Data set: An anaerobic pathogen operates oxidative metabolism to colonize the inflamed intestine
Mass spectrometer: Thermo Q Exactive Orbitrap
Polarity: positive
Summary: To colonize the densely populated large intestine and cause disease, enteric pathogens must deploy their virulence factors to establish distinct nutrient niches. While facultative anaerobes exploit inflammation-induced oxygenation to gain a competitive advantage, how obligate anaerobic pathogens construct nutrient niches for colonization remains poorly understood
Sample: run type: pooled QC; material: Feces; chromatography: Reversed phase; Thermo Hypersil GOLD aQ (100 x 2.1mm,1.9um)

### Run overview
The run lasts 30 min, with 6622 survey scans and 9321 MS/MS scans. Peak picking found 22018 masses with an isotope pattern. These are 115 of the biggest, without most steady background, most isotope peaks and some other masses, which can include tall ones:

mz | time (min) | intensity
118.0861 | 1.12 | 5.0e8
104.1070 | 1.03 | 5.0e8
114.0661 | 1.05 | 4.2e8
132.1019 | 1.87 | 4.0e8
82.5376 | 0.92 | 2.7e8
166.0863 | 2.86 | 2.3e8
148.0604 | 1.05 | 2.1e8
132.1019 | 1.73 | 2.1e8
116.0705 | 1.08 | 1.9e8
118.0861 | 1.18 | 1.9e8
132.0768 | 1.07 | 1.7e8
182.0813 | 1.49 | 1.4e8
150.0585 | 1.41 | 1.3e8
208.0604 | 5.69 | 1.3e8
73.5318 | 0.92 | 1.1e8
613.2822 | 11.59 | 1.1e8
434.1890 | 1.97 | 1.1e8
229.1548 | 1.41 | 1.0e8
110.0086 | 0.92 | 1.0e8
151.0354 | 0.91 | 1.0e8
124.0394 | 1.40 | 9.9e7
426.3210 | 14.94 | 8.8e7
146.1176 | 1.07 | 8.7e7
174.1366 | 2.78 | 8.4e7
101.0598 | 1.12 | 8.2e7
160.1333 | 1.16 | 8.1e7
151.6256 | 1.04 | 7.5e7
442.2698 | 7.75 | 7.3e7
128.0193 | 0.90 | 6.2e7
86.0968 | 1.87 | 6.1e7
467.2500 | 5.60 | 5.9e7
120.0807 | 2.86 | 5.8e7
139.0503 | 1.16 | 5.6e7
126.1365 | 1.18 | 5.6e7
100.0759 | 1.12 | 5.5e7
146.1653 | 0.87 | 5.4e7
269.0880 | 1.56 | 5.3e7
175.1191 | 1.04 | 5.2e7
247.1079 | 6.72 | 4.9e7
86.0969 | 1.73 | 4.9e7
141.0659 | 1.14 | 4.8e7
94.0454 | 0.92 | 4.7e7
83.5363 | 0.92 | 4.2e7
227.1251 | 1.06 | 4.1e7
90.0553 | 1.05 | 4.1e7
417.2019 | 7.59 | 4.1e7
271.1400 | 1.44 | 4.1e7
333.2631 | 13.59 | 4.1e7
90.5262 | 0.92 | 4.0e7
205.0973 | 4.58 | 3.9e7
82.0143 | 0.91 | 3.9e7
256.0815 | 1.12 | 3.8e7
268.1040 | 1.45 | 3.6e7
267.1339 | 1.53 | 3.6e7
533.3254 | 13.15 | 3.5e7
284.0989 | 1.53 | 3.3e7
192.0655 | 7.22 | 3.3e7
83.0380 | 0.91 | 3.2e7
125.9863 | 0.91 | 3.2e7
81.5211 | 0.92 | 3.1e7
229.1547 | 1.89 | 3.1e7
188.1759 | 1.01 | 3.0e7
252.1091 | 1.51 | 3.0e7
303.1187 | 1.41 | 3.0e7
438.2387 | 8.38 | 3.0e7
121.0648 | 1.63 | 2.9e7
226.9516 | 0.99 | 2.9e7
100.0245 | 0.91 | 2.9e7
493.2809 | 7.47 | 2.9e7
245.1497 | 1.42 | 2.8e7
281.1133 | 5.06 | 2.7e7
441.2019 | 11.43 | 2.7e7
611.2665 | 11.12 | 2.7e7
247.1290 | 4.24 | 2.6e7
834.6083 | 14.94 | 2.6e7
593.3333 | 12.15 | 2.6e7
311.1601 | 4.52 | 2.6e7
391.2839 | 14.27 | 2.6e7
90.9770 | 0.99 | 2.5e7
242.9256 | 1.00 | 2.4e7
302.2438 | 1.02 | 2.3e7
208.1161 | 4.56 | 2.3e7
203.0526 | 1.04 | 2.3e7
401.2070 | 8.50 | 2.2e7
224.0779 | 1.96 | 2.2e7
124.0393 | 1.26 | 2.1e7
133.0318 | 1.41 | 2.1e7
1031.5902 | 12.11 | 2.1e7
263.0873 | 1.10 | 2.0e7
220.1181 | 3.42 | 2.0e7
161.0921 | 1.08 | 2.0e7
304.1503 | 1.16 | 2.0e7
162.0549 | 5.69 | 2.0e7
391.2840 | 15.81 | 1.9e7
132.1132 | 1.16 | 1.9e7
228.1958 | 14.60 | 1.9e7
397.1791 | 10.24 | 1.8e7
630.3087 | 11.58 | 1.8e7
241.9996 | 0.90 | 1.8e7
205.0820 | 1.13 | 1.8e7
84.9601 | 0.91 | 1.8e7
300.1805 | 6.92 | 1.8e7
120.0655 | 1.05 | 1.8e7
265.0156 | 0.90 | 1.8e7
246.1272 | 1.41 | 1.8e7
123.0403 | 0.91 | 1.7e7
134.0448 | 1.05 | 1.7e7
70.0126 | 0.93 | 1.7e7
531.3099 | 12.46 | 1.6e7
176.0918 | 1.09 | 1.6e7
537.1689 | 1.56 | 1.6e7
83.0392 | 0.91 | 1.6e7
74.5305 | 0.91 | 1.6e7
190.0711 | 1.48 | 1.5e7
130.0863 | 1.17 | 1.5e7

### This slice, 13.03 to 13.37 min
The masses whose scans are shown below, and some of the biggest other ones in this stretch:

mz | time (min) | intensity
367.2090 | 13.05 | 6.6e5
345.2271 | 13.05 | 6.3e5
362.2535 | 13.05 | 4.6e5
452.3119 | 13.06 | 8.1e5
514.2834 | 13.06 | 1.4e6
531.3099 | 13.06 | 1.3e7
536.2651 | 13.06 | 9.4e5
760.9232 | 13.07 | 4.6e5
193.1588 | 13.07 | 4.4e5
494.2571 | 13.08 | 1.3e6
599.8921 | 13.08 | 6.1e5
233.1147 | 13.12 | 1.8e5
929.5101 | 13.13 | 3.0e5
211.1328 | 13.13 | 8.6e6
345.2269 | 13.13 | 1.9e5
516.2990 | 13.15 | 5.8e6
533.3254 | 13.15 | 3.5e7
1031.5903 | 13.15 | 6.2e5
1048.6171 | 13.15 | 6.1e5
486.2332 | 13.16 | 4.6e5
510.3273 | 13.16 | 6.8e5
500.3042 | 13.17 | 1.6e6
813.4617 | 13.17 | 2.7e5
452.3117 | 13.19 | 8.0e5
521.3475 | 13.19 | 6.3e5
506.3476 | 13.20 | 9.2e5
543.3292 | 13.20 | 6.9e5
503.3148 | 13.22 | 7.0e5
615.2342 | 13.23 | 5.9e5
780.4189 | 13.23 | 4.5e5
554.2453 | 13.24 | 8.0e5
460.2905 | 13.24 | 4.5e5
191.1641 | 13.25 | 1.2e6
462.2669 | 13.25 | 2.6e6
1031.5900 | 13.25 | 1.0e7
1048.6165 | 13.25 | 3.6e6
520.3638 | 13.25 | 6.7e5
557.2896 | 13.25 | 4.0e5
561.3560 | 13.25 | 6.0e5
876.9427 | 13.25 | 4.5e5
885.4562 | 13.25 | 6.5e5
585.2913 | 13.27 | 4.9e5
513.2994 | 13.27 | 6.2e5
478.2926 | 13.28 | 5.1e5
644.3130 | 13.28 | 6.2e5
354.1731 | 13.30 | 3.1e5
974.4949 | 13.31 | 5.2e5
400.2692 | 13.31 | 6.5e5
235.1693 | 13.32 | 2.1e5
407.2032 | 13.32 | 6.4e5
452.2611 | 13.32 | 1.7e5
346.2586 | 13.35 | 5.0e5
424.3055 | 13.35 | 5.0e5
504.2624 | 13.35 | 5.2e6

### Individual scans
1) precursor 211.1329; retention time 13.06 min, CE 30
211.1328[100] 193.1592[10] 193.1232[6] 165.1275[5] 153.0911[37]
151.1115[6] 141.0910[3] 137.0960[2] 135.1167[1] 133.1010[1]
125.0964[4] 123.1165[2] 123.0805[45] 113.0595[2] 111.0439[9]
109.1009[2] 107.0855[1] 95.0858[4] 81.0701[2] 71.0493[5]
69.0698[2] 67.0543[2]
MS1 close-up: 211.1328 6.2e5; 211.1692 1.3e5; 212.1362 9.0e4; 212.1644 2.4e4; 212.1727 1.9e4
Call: Ion formula C12H19O3+; adduct and structure open.
Peak assignments: 69.0698 C5H9+; 71.0493 C4H7O+; 81.0701 C6H9+; 95.0858 C7H11+; 109.1009 C8H13+; 111.0439 C6H7O2+; 113.0595 C6H9O2+ (loss of C6H10O); 123.0805 C8H11O+ (loss of C4H8O2); 125.0964 C8H13O+ (loss of C4H6O2); 137.0960 C9H13O+ (loss of C3H6O2); 141.0910 C8H13O2+ (loss of C4H6O); 151.1115 C10H15O+ (loss of C2H4O2); 153.0911 C9H13O2+ (loss of C3H6O); 165.1275 C11H17O+ (loss of CH2O2); 193.1232 C12H17O2+ (loss of H2O); 211.1328 C12H19O3+ (precursor)

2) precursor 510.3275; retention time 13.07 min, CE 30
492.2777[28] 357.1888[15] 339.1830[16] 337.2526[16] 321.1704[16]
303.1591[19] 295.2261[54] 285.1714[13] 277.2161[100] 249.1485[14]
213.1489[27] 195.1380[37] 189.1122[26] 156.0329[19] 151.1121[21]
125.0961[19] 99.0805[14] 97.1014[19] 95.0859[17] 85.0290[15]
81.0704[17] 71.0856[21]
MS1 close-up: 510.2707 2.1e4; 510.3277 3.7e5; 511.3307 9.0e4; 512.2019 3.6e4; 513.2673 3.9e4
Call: C24H48NO10+; most likely C24H44O10 as [M+NH4]+. No structure assigned.
Peak assignments: 71.0856 C5H11+; 81.0704 C6H9+; 85.0290 C4H5O2+; 95.0859 C7H11+; 97.1014 C7H13+; 99.0805 C6H11O+; 125.0961 C8H13O+; 151.1121 C10H15O+; 189.1122 C9H17O4+; 195.1380 C12H19O2+; 213.1489 C12H21O3+; 249.1485 C15H21O3+; 277.2161 C18H29O2+

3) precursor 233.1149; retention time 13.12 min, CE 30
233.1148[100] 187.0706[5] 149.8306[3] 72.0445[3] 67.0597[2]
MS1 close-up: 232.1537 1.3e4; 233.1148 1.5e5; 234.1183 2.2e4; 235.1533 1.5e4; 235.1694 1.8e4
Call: Ion formula C12H18NaO3+; adduct and structure open. This ion alone may not settle the call.

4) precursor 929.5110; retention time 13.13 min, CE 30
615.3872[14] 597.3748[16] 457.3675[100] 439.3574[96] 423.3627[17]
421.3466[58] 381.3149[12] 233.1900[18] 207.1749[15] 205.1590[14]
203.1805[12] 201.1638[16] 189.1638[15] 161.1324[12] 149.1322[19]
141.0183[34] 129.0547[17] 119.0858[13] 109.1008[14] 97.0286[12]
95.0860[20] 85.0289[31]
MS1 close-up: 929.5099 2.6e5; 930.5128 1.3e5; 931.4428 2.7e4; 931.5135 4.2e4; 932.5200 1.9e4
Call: C47H77O18+; most likely C47H76O18 as [M+H]+. No structure assigned. Likely class: Prenol lipids.
Candidates for C47H76O18 [M+H]+, with the chance of each: CC1OC(OC2C(OC3C(OC4CCC5(C)C(CCC6(C)C5CC=C5C7CC(C)(CO)CC(O)C7(C)CCC56C)C4(C)CO)OC(C(=O)O)C(O)C3O)OCC(O)C2O)C(O)C(O)C1O 0.28; CC1OC(OC2C(OC3C(OC4CCC5(C)C(CCC6(C)C5CC=C5C7CC(C)(C)C(O)C(O)C7(C)CCC56C)C4(C)CO)OC(C(=O)O)C(O)C3O)OCC(O)C2O)C(O)C(O)C1O 0.03; something else 0.69
Peak assignments: 85.0289 C4H5O2+; 95.0860 C7H11+; 97.0286 C5H5O2+; 109.1008 C8H13+; 119.0858 C9H11+; 129.0547 C6H9O3+; 141.0183 C6H5O4+; 149.1322 C11H17+; 161.1324 C12H17+; 189.1638 C14H21+; 201.1638 C15H21+; 203.1805 C15H23+; 205.1590 C14H21O+; 207.1749 C14H23O+; 233.1900 C16H25O+; 381.3149 C27H41O+; 421.3466 C30H45O+; 423.3627 C30H47O+; 439.3574 C30H47O2+; 457.3675 C30H49O3+

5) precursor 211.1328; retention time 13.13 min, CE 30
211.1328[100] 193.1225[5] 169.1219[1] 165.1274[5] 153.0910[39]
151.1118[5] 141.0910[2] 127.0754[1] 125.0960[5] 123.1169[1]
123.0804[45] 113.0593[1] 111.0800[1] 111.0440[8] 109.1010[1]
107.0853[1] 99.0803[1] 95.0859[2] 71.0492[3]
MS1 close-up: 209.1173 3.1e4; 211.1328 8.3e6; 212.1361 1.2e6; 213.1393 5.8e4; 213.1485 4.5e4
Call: Ion formula C12H19O3+; adduct and structure open.
Peak assignments: 71.0492 C4H7O+; 111.0440 C6H7O2+; 123.0804 C8H11O+ (loss of C4H8O2); 125.0960 C8H13O+ (loss of C4H6O2); 141.0910 C8H13O2+ (loss of C4H6O); 151.1118 C10H15O+ (loss of C2H4O2); 153.0910 C9H13O2+ (loss of C3H6O); 165.1274 C11H17O+ (loss of CH2O2); 193.1225 C12H17O2+ (loss of H2O); 211.1328 C12H19O3+ (precursor)

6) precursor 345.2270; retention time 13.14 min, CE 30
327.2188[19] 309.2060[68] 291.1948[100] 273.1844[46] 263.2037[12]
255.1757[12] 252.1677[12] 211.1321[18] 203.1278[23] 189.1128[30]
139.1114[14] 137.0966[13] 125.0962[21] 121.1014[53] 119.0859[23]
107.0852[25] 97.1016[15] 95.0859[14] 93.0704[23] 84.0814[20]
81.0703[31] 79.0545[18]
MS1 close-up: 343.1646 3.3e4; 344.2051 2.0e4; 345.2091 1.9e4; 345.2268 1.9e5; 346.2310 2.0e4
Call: Formula C18H32O6 ([M+H]+), rings plus double bonds: 3. No structure assigned.
Peak assignments: 79.0545 C6H7+; 81.0703 C6H9+; 93.0704 C7H9+; 95.0859 C7H11+; 97.1016 C7H13+; 107.0852 C8H11+; 119.0859 C9H11+; 121.1014 C9H13+; 125.0962 C8H13O+; 137.0966 C9H13O+; 139.1114 C9H15O+; 189.1128 C9H17O4+; 203.1278 C10H19O4+; 211.1321 C12H19O3+; 273.1844 C18H25O2+; 291.1948 C18H27O3+ (loss of 3 H2O); 309.2060 C18H29O4+ (loss of 2 H2O)

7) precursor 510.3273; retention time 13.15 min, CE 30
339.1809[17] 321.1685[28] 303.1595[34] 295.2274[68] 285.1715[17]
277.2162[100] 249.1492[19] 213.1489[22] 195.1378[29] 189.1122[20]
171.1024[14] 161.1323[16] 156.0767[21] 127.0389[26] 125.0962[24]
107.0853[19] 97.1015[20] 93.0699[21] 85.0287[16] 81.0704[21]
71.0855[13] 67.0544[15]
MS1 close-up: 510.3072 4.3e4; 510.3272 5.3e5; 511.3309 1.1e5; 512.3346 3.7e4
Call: C24H48NO10+; most likely C24H44O10 as [M+NH4]+. No structure assigned.
Peak assignments: 67.0544 C5H7+; 71.0855 C5H11+; 81.0704 C6H9+; 85.0287 C4H5O2+; 93.0699 C7H9+; 97.1015 C7H13+; 107.0853 C8H11+; 125.0962 C8H13O+; 127.0389 C6H7O3+; 161.1323 C12H17+; 171.1024 C9H15O3+; 189.1122 C9H17O4+; 195.1378 C12H19O2+; 213.1489 C12H21O3+; 249.1492 C15H21O3+; 277.2162 C18H29O2+

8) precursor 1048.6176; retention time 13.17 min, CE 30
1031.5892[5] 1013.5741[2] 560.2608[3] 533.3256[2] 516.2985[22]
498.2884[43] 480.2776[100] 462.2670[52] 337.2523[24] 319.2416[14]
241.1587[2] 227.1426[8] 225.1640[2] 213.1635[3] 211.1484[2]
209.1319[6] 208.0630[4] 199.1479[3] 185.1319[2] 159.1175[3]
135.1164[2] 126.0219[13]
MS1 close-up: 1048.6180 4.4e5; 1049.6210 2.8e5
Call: Ion formula C52H94N3O14S2+; adduct and structure open. This ion alone may not settle the call.
Peak assignments: 126.0219 C2H8NO3S+; 227.1426 C16H19O+; 480.2776 C26H42NO5S+; 498.2884 C26H44NO6S+; 1031.5892 C52H91N2O14S2+ (loss of NH3)

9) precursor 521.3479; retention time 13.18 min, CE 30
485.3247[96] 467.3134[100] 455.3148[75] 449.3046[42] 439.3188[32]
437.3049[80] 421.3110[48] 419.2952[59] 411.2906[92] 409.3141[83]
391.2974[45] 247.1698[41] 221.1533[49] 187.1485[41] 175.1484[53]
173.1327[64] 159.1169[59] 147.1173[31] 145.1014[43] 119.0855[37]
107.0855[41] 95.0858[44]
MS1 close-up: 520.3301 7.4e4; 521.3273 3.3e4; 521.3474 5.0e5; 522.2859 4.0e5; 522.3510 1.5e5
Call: Ion formula C30H49O7+; adduct and structure open.
Peak assignments: 95.0858 C7H11+; 107.0855 C8H11+; 119.0855 C9H11+; 145.1014 C11H13+; 147.1173 C11H15+; 159.1169 C12H15+; 173.1327 C13H17+; 175.1484 C13H19+; 187.1485 C14H19+; 221.1533 C14H21O2+; 247.1698 C16H23O2+; 411.2906 C27H39O3+; 419.2952 C29H39O2+; 421.3110 C29H41O2+; 437.3049 C29H41O3+; 449.3046 C30H41O3+; 455.3148 C29H43O4+

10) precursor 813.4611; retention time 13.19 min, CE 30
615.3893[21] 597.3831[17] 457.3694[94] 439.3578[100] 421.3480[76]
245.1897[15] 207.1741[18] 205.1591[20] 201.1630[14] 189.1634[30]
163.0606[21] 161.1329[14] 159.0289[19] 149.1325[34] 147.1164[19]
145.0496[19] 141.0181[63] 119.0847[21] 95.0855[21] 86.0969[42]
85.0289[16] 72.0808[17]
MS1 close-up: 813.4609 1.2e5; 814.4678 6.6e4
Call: Fragments with one fitting formula: 163.0606 C6H11O5+, 161.1329 C12H17+, 159.0289 C6H7O5+, 149.1325 C11H17+, 147.1164 C11H15+, 145.0496 C6H9O4+, 95.0855 C7H11+, 86.0969 C5H12N+, 85.0289 C4H5O2+, 72.0808 C4H10N+. Often a marker: 163.0606 (hexose oxonium), 86.0969 (leucine or isoleucine immonium); isomers are possible.

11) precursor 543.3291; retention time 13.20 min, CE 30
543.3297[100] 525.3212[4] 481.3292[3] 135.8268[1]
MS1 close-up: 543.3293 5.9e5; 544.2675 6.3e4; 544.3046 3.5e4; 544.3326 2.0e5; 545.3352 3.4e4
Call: Ion formula C30H48NaO7+; adduct and structure open.

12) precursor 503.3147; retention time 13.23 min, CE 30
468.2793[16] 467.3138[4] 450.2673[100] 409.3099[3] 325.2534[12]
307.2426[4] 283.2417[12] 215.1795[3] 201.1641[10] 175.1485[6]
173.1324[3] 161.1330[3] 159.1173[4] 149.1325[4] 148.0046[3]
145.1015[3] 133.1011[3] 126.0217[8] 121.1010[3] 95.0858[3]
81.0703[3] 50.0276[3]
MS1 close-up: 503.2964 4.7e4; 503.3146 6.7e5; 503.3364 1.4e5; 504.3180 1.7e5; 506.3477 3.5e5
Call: Tentatively CC(CC(=O)NCCS(=O)(=O)O)C1CCC2C3C(O)CC4CC(O)CCC4(C)C3CCC12C (C25H43NO6S, [M+NH4]+). Likely class: Steroids and steroid derivatives.
Candidates for C25H43NO6S [M+NH4]+, with the chance of each: CC(CC(=O)NCCS(=O)(=O)O)C1CCC2C3C(O)CC4CC(O)CCC4(C)C3CCC12C 0.60; CC(CC(=O)NCCS(=O)(=O)O)C1CCC2C1C(C)CC1C2C(O)CC2CC(O)CCC21C 0.08; something else 0.32
Peak assignments: 126.0217 C2H8NO3S+; 175.1485 C13H19+; 201.1641 C15H21+; 325.2534 C23H33O+; 450.2673 C25H40NO4S+ (loss of 2 H2O + NH3); 468.2793 C25H42NO5S+ (loss of H2O + NH3)

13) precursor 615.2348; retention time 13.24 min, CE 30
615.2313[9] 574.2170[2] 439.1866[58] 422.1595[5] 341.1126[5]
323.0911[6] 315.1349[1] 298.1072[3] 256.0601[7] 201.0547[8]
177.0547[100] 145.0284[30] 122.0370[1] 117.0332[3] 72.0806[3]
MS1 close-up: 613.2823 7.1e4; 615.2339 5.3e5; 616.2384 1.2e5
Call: Best ion formula, uncertain: C34H35N2O9+.
Peak assignments: 145.0284 C9H5O2+; 177.0547 C10H9O3+; 201.0547 C12H9O3+; 256.0601 C14H10NO4+; 323.0911 C19H15O5+; 341.1126 C18H17N2O5+; 422.1595 C24H24NO6+; 439.1866 C24H27N2O6+; 615.2313 C34H35N2O9+ (precursor)

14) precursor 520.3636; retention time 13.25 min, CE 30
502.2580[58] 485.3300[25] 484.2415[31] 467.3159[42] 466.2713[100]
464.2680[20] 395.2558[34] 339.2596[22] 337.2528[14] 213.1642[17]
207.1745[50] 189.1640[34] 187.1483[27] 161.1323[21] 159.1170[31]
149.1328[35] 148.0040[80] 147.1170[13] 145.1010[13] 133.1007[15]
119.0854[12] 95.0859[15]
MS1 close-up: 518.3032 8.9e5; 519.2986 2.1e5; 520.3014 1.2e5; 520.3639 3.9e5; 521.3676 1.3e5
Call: C30H50NO6+; most likely C30H46O6 as [M+NH4]+. No structure assigned.

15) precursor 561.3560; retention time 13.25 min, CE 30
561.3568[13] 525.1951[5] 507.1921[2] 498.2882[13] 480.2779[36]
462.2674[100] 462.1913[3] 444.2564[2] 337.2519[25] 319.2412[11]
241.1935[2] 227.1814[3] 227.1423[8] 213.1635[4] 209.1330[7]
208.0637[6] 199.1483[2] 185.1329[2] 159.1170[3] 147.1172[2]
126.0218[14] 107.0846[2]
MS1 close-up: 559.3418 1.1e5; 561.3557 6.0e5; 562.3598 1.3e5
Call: C28H53N2O7S+; most likely C28H49NO7S as [M+NH4]+. No structure assigned.
Candidates for C28H49NO7S [M+NH4]+, with the chance of each: CCOC1CCC2(C)C(C1)CC(O)C1C2CC(O)C2(C)C(C(C)CCC(=O)NCCS(=O)(=O)O)CCC12 (in silico) 0.07; CCOC1CC2CC(O)CCC2(C)C2CC(O)C3(C)C(C(C)CCC(=O)NCCS(=O)(=O)O)CCC3C12 (in silico) 0.06; something else 0.87
Peak assignments: 126.0218 C2H8NO3S+; 208.0637 C7H14NO4S+; 213.1635 C16H21+; 227.1423 C16H19O+; 319.2412 C16H35N2O2S+; 337.2519 C16H37N2O3S+; 462.2674 C26H40NO4S+; 480.2779 C26H42NO5S+; 498.2882 C26H44NO6S+; 561.3568 C28H53N2O7S+ (precursor)

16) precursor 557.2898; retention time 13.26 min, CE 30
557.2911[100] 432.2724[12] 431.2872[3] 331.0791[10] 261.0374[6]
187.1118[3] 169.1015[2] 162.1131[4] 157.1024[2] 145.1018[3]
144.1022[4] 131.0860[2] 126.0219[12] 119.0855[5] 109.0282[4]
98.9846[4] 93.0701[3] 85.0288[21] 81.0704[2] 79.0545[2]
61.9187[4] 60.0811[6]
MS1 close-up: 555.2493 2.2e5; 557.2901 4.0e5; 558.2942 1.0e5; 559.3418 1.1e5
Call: Fragments with one fitting formula: 169.1015 C13H13+, 162.1131 C7H16NO3+, 145.1018 C11H13+, 144.1022 C7H14NO2+, 131.0860 C10H11+, 119.0855 C9H11+, 109.0282 C6H5O2+, 93.0701 C7H9+, 85.0288 C4H5O2+, 81.0704 C6H9+, 79.0545 C6H7+, 60.0811 C3H10N+. Often a marker: 85.0288 (the acylcarnitine marker); isomers are possible. Tentative formulas, best first: C27H45N2O8S+ 0.11.

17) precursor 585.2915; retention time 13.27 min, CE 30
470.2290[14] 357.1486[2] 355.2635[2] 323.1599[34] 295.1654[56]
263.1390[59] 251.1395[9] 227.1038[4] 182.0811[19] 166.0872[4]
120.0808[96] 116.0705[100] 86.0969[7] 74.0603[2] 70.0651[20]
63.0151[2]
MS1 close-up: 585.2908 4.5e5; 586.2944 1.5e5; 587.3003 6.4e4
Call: C30H41N4O8+; most likely C30H40N4O8 as [M+H]+. No structure assigned.
Peak assignments: 70.0651 C4H8N+; 86.0969 C5H12N+; 116.0705 C5H10NO2+; 120.0808 C8H10N+; 166.0872 C9H12NO2+; 182.0811 C9H12NO3+; 227.1038 C10H15N2O4+; 251.1395 C13H19N2O3+; 263.1390 C14H19N2O3+; 295.1654 C15H23N2O4+; 323.1599 C16H23N2O5+; 470.2290 C25H32N3O6+

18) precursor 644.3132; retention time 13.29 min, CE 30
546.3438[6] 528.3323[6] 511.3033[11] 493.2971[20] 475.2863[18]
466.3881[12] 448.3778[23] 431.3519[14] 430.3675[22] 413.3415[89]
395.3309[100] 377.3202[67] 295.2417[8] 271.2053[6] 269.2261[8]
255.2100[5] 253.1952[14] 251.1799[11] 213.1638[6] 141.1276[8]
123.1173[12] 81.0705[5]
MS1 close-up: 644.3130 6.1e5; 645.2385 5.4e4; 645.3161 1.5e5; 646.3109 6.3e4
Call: Fragments with one fitting formula: 141.1276 C9H17O+, 123.1173 C9H15+, 81.0705 C6H9+. Tentative formulas, best first: C31H52NO9P2+ 0.25.

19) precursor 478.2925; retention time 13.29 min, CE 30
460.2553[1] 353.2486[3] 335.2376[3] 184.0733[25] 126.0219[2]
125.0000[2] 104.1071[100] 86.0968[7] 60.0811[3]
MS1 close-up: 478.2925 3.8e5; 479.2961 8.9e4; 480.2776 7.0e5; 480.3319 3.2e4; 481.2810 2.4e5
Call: C23H45NO7P+; most likely C23H44NO7P as [M+H]+. No structure assigned.
Peak assignments: 86.0968 C5H12N+; 104.1071 C5H14NO+; 184.0733 C5H15NO4P+

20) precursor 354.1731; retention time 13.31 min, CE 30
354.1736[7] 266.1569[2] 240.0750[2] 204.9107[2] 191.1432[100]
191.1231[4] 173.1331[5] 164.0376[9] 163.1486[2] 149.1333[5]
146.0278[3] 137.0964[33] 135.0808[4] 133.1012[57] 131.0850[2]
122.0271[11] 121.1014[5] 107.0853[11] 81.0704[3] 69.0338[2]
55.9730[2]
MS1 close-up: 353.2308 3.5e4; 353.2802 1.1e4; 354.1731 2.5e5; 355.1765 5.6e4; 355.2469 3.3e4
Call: C18H28NO4S+; most likely C18H27NO4S as [M+H]+. No structure assigned.
Peak assignments: 107.0853 C8H11+; 121.1014 C9H13+; 122.0271 C3H8NO2S+; 133.1012 C10H13+; 135.0808 C9H11O+; 137.0964 C9H13O+; 149.1333 C11H17+; 164.0376 C5H10NO3S+; 173.1331 C13H17+; 191.1432 C13H19O+; 354.1736 C18H28NO4S+ (precursor)

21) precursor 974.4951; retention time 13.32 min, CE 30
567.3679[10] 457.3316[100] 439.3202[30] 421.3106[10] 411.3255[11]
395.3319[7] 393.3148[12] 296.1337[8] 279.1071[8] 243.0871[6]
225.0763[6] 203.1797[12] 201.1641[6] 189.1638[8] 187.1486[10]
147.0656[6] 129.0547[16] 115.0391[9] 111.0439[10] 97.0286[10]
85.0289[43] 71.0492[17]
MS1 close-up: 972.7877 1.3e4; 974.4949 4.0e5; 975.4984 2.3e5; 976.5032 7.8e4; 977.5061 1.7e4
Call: [M+NH4]+ of C47H72O20; a weak lead is CC1OC(OC2C(OC(=O)C34CCC(C)(C)CC3C3=CCC5C6(C)CC(O)C(OC7OC(C(=O)O)C(O)C(O)C7O)C(C)(C(=O)O)C6CCC5(C)C3(C)CC4)OCC(O)C2O)C(O)C(O)C1O or something close to it.
Candidates for C47H72O20 [M+NH4]+, with the chance of each: CC1OC(OC2C(OC(=O)C34CCC(C)(C)CC3C3=CCC5C6(C)CC(O)C(OC7OC(C(=O)O)C(O)C(O)C7O)C(C)(C(=O)O)C6CCC5(C)C3(C)CC4)OCC(O)C2O)C(O)C(O)C1O 0.39; something else 0.61
Peak assignments: 71.0492 C4H7O+; 85.0289 C4H5O2+; 97.0286 C5H5O2+; 111.0439 C6H7O2+; 115.0391 C5H7O3+; 129.0547 C6H9O3+; 147.0656 C6H11O4+; 187.1486 C14H19+; 189.1638 C14H21+; 201.1641 C15H21+; 203.1797 C15H23+; 225.0763 C11H13O5+; 243.0871 C11H15O6+; 279.1071 C11H19O8+; 296.1337 C11H22NO8+; 393.3148 C28H41O+; 395.3319 C28H43O+; 411.3255 C28H43O2+; 421.3106 C29H41O2+; 439.3202 C29H43O3+; 457.3316 C29H45O4+; 567.3679 C35H51O6+

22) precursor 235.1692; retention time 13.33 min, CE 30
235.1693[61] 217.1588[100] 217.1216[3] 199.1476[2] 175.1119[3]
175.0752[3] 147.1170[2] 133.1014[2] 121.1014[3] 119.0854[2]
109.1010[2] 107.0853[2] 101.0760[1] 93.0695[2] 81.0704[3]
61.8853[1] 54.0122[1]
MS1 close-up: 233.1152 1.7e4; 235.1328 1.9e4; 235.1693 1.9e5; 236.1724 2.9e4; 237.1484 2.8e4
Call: [M+H]+ of C15H22O2; a weak lead is Valerenic acid, CC(=CC1CCC(C)C2CCC(C)=C12)C(=O)O or something close to it.
Candidates for C15H22O2 [M+H]+, with the chance of each: Valerenic acid, CC(=CC1CCC(C)C2CCC(C)=C12)C(=O)O 0.28; something else 0.72
Peak assignments: 217.1588 C15H21O+ (loss of H2O); 235.1693 C15H23O2+ (precursor)

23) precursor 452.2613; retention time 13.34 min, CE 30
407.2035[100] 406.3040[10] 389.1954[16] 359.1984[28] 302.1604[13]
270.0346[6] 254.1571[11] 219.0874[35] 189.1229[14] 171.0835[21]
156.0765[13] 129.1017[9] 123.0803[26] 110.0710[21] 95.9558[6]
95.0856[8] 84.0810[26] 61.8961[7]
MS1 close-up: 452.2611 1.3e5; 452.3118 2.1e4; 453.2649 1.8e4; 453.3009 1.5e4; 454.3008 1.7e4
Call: Losses from the precursor: C2H7N to 407.2035. Fragments with one fitting formula: 156.0765 C6H10N3O2+, 123.0803 C8H11O+, 110.0710 C5H8N3+, 95.0856 C7H11+, 84.0810 C5H10N+. Often a marker: 110.0710 (histidine immonium), 84.0810 (lysine or pipecolate immonium); isomers are possible.

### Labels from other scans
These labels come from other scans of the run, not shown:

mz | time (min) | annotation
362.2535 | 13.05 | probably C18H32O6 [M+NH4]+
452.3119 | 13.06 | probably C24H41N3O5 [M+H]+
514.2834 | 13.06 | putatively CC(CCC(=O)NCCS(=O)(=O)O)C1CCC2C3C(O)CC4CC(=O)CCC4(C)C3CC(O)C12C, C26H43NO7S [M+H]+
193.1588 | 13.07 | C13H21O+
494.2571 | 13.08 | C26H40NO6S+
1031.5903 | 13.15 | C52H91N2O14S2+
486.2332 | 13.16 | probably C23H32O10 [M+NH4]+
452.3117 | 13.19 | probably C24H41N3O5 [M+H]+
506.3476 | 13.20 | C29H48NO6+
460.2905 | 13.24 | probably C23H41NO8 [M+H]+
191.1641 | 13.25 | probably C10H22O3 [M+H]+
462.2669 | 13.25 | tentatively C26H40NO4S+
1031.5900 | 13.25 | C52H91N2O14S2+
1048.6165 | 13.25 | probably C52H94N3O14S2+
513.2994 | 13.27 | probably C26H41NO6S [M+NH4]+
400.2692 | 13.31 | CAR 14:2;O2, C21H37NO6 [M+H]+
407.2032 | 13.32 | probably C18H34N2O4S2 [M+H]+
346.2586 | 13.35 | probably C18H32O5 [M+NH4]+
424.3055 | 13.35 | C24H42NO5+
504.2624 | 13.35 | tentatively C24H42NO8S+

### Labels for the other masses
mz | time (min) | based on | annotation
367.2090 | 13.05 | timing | probably [M+Na]+ of the molecule that gives 362.2535 (C18H32O6)
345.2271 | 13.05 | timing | probably [M+H]+ of the molecule that gives 362.2535 (C18H32O6)
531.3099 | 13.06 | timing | probably [M+NH4]+ of the molecule that gives 514.2834 (C26H43NO7S)
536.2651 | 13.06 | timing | probably [M+Na]+ of the molecule that gives 514.2834 (C26H43NO7S)
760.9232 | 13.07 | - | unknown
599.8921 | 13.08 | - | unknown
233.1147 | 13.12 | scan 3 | probably C12H18NaO3+
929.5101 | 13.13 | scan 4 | probably C47H76O18 [M+H]+
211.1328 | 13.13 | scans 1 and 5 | C12H19O3+
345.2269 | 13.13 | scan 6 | probably C18H32O6 [M+H]+
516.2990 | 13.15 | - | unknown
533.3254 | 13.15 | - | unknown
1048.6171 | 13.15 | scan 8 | probably C52H94N3O14S2+
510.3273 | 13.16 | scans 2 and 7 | probably C24H44O10 [M+NH4]+
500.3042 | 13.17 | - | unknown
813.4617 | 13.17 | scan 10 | unknown
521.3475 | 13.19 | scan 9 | C30H49O7+
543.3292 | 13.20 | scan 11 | probably C30H48NaO7+
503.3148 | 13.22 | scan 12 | tentatively CC(CC(=O)NCCS(=O)(=O)O)C1CCC2C3C(O)CC4CC(O)CCC4(C)C3CCC12C, C25H43NO6S [M+NH4]+
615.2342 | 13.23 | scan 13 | tentatively C34H35N2O9+
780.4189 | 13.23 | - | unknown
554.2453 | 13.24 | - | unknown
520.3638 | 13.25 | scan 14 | probably C30H46O6 [M+NH4]+
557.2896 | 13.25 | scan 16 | unknown
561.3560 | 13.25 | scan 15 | probably C28H49NO7S [M+NH4]+
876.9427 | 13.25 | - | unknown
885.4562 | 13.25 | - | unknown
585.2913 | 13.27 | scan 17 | probably C30H40N4O8 [M+H]+
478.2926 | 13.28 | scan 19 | probably C23H44NO7P [M+H]+
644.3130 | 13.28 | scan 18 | unknown
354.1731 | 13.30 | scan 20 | probably C18H27NO4S [M+H]+
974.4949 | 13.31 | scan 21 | tentatively CC1OC(OC2C(OC(=O)C34CCC(C)(C)CC3C3=CCC5C6(C)CC(O)C(OC7OC(C(=O)O)C(O)C(O)C7O)C(C)(C(=O)O)C6CCC5(C)C3(C)CC4)OCC(O)C2O)C(O)C(O)C1O or an isomer, C47H72O20 [M+NH4]+
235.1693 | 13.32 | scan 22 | tentatively Valerenic acid or an isomer, C15H22O2 [M+H]+
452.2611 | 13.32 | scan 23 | unknown

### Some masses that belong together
- At 13.05 min, 3 masses probably come from one molecule, C18H32O6: 362.2535 [M+NH4]+, 345.2271 [M+H]+ and 367.2090 [M+Na]+.
- At 13.06 min, 3 masses probably come from one molecule, putatively CC(CCC(=O)NCCS(=O)(=O)O)C1CCC2C3C(O)CC4CC(=O)CCC4(C)C3CC(O)C12C (C26H43NO7S): 514.2834 [M+H]+, 536.2651 [M+Na]+ and 531.3099 [M+NH4]+.